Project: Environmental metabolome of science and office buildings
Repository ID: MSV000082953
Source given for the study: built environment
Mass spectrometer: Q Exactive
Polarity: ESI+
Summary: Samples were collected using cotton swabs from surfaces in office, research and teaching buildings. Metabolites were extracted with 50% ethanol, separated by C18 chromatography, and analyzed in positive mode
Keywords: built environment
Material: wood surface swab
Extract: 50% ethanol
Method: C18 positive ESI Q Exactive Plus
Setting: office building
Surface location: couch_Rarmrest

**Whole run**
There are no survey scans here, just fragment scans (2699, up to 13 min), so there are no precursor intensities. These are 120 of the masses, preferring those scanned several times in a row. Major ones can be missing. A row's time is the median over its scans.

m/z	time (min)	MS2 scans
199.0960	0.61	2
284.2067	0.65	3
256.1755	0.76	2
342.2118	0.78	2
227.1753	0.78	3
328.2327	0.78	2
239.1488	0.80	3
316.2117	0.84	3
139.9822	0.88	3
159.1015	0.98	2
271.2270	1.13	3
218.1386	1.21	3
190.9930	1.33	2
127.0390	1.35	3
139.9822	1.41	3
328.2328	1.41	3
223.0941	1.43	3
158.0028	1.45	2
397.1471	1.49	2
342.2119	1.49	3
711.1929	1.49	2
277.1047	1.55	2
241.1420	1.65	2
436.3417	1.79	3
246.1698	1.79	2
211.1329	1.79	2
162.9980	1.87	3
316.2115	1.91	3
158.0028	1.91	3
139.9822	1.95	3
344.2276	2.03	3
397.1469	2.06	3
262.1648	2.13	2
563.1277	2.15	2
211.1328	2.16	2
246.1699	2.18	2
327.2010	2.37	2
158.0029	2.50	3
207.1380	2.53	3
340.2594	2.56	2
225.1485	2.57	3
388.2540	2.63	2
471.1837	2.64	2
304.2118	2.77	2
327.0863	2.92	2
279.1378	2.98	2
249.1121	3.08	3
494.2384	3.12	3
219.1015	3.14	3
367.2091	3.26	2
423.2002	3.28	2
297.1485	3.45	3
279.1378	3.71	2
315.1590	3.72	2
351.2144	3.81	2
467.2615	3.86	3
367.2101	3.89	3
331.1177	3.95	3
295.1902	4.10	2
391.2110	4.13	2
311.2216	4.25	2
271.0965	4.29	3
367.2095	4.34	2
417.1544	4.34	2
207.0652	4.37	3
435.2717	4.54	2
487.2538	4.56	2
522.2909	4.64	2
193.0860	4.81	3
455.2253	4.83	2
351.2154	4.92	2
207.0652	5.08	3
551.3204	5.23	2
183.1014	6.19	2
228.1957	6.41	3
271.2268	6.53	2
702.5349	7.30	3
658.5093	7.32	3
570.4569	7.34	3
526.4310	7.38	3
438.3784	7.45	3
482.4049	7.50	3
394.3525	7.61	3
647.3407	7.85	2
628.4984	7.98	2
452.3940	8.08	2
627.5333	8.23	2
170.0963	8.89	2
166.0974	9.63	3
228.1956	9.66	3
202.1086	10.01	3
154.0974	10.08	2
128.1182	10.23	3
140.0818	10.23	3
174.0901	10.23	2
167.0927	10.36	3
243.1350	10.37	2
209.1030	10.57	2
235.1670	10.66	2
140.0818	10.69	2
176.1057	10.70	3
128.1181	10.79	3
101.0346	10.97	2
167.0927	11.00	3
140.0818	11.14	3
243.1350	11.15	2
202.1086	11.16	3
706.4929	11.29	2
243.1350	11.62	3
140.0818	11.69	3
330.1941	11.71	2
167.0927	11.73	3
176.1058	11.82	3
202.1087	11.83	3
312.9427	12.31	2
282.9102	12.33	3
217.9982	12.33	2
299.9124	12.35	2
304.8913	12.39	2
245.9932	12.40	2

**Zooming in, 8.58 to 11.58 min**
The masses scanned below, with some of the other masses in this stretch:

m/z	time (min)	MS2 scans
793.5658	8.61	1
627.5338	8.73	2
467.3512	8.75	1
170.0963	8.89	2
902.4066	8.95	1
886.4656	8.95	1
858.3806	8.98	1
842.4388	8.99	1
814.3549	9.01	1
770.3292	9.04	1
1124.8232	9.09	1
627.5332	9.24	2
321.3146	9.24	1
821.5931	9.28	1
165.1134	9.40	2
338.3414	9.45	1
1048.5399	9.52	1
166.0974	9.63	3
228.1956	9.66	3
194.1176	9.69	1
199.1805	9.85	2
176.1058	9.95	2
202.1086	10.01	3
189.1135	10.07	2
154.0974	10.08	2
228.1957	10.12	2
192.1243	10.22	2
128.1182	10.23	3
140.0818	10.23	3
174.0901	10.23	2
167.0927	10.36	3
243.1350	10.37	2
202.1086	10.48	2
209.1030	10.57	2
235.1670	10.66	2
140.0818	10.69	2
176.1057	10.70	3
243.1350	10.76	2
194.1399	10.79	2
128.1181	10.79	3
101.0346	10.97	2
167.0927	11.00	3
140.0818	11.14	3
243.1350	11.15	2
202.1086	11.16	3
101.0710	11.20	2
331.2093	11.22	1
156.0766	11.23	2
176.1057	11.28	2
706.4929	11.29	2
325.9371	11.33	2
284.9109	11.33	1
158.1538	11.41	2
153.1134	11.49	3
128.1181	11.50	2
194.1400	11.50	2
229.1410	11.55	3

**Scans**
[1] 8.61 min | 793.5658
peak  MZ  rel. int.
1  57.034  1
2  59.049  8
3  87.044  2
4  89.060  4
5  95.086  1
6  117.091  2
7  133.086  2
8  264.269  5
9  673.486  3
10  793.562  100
Ion C40H82NaO13+, likely [M+Na]+ of C40H82O13; structure open. This ion alone may not settle the call. Estimated probability 0.91.
Peaks:
- 793.562 C40H82NaO13+ (precursor)
- 133.086 C6H13O3+
- 117.091 C6H13O2+
- 95.086 C7H11+
- 89.060 C4H9O2+
- 87.044 C4H7O2+
- 59.049 C3H7O+
- 57.034 C3H5O+

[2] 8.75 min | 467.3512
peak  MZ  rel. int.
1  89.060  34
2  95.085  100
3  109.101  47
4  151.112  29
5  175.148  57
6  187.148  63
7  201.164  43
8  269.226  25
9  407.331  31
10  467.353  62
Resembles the [M+H-2H2O]+ spectrum of Alisol B 23-acetate (CC(=O)OC(CC(C)C1=C2CC(O)C3C4(C)CCC(=O)C(C)(C)C4CCC3(C)C2(C)CC1)C1OC1(C)C, m/z 479.3520); the precursor differs by -C. (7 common, 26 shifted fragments) Ion formula C31H47O3+. The formula is firmer than the structure.
Peaks:
- 467.353 C31H47O3+ (precursor)
- 407.331 C29H43O+
- 201.164 C15H21+
- 187.148 C14H19+
- 175.148 C13H19+
- 151.112 C10H15O+
- 109.101 C8H13+
- 95.085 C7H11+

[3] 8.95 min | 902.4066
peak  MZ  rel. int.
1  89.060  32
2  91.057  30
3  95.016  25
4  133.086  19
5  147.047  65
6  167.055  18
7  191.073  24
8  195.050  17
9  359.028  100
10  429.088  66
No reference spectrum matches. No confident formula. Low-mass fragments fit 133.086 C6H13O3+, 89.060 C4H9O2+.

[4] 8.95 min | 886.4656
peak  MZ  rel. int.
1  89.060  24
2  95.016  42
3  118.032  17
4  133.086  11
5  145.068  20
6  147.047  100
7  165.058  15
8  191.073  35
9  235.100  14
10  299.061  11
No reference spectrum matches. No confident formula. Low-mass fragments fit 133.086 C6H13O3+, 89.060 C4H9O2+.

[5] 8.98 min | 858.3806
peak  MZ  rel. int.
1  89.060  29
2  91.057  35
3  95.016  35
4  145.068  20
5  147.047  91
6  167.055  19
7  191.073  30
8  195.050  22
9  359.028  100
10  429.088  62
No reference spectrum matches. No confident formula. Low-mass fragments fit 89.060 C4H9O2+.

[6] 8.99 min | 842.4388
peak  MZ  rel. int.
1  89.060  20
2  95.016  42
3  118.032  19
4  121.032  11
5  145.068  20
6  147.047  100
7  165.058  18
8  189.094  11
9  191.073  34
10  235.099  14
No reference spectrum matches. No confident formula. Low-mass fragments fit 89.060 C4H9O2+.

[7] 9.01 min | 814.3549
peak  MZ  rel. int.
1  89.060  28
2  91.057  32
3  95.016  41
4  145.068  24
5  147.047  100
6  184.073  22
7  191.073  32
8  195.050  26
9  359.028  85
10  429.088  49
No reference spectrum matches. No confident formula. Low-mass fragments fit 89.060 C4H9O2+.

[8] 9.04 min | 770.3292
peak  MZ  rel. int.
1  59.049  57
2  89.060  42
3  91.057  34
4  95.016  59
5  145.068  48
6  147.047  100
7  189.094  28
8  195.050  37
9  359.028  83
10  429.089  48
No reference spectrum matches. No confident formula. Low-mass fragments fit 89.060 C4H9O2+, 59.049 C3H7O+.

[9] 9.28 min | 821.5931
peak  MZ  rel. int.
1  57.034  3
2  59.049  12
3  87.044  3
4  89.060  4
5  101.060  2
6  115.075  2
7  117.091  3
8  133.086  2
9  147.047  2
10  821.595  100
Best ion formula, uncertain: C42H86NaO13+. This ion alone may not settle the call. Estimated probability 0.58.
Peaks:
- 821.595 C42H86NaO13+ (precursor)
- 133.086 C6H13O3+
- 117.091 C6H13O2+
- 115.075 C6H11O2+
- 101.060 C5H9O2+
- 89.060 C4H9O2+
- 87.044 C4H7O2+
- 59.049 C3H7O+
- 57.034 C3H5O+

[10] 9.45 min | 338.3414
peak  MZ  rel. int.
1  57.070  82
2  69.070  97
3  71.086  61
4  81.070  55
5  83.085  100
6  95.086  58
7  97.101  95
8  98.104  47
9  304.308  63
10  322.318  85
Ion C22H44NO+, likely [M+H]+ of C22H43NO; structure open. Estimated probability 0.93.
Peaks:
- 97.101 C7H13+
- 95.086 C7H11+
- 83.085 C6H11+
- 81.070 C6H9+
- 71.086 C5H11+
- 69.070 C5H9+
- 57.070 C4H9+

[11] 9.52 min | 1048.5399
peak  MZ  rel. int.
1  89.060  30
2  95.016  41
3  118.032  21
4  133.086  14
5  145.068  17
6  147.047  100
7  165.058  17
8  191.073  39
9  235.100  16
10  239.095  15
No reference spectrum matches. No confident formula. Low-mass fragments fit 133.086 C6H13O3+, 89.060 C4H9O2+.

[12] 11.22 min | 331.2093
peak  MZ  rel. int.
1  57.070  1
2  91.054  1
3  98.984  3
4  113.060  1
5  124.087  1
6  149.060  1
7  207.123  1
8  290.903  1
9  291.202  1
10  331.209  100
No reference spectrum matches. No confident formula. Low-mass fragments fit 124.087 C6H10N3+, 113.060 C6H9O2+, 91.054 C7H7+, 57.070 C4H9+.

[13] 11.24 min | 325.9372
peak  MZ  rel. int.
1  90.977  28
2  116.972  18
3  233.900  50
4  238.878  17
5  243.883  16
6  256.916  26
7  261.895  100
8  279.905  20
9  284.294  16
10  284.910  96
Likely inorganic or metal-containing ion. Estimated probability 0.80.

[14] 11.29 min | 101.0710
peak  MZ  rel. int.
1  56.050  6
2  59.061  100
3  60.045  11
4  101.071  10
Ion C4H9N2O+, likely [M+H]+ of C4H8N2O; structure open. Estimated probability 0.80.
Peaks:
- 101.071 C4H9N2O+ (precursor)
- 60.045 C2H6NO+
- 59.061 C2H7N2+
- 56.050 C3H6N+

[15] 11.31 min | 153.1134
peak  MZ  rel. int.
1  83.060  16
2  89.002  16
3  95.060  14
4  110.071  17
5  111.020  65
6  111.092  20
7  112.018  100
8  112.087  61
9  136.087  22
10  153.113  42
Composition C7H13N4+; not identified further. Some main peaks are unassigned, so the spectrum may be mixed.

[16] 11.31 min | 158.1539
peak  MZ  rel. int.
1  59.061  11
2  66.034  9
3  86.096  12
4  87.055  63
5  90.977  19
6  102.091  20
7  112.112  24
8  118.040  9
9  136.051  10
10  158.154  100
Ion C9H20NO+, likely [M+H]+ of C9H19NO; structure open.

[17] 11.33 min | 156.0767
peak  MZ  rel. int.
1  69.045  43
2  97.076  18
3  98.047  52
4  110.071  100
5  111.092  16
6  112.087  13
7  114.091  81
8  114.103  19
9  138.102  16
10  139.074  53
[M+H]+ of C6H9N3O2; best candidate, uncertain: histidine, NC(Cc1c[nH]cn1)C(=O)O. Estimated probability 0.56.
Structure candidates for C6H9N3O2 [M+H]+, most likely first:
- histidine, NC(Cc1c[nH]cn1)C(=O)O, p=0.56
- something else, p=0.44
Peaks:
- 139.074 C6H9N3O+•
- 112.087 C5H10N3+
- 110.071 C5H8N3+
- 97.076 C5H9N2+
- 69.045 C3H5N2+

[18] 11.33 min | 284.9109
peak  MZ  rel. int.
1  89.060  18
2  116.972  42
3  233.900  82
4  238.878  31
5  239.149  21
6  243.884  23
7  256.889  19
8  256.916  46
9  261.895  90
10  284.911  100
Likely inorganic or metal-containing ion. Estimated probability 0.80.

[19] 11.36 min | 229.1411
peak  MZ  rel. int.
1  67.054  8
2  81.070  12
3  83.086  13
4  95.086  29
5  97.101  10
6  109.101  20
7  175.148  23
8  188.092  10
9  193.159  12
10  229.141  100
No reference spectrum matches. No confident formula.

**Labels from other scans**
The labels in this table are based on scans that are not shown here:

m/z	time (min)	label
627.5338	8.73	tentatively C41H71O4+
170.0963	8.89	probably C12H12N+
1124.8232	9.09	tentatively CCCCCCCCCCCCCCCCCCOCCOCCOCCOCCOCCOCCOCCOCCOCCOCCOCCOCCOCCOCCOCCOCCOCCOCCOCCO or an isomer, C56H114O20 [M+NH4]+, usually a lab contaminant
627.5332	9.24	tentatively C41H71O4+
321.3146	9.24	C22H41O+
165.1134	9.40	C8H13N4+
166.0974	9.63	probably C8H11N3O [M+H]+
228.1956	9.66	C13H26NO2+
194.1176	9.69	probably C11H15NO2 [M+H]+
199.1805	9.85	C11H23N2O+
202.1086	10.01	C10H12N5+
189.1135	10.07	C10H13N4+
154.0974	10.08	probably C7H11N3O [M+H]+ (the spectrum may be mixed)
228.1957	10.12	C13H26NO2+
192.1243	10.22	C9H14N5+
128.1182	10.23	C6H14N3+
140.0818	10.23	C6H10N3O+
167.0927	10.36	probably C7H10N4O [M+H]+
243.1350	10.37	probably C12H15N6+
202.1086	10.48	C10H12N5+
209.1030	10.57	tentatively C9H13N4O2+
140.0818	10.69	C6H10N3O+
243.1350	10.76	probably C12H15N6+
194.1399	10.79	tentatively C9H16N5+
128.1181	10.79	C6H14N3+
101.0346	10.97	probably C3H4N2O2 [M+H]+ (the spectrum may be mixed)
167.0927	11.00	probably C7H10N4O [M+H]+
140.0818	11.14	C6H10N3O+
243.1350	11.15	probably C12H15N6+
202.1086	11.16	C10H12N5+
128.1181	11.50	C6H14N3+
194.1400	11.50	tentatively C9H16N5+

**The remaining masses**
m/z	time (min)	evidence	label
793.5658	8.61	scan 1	probably C40H82O13 [M+Na]+
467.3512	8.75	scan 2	C31H47O3+
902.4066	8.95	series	probably a PEG-type polymer or detergent, in a series with steps of C2H4O
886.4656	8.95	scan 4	not assigned
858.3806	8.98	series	probably a PEG-type polymer or detergent, in a series with steps of C2H4O
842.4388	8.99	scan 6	not assigned
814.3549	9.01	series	probably a PEG-type polymer or detergent, in a series with steps of C2H4O
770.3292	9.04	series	probably a PEG-type polymer or detergent, in a series with steps of C2H4O
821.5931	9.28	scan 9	tentatively C42H86NaO13+
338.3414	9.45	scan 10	probably C22H43NO [M+H]+
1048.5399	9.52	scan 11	not assigned
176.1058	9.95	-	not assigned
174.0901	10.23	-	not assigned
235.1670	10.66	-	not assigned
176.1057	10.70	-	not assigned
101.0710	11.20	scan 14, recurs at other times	probably C4H8N2O [M+H]+ (perhaps background, or a peak's tail)
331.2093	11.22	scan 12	not assigned
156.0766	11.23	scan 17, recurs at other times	tentatively histidine, C6H9N3O2 [M+H]+ (perhaps background, or a peak's tail)
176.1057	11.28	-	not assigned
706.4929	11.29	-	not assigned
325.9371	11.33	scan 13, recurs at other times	probably an inorganic or metal-containing ion (perhaps background, or a peak's tail)
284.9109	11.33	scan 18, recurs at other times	probably an inorganic or metal-containing ion (perhaps background, or a peak's tail)
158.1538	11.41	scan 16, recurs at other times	probably C9H19NO [M+H]+ (perhaps background, or a peak's tail)
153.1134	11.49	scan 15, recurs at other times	probably C7H13N4+ (the spectrum may be mixed) (perhaps background, or a peak's tail)
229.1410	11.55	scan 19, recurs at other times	not assigned (perhaps background, or a peak's tail)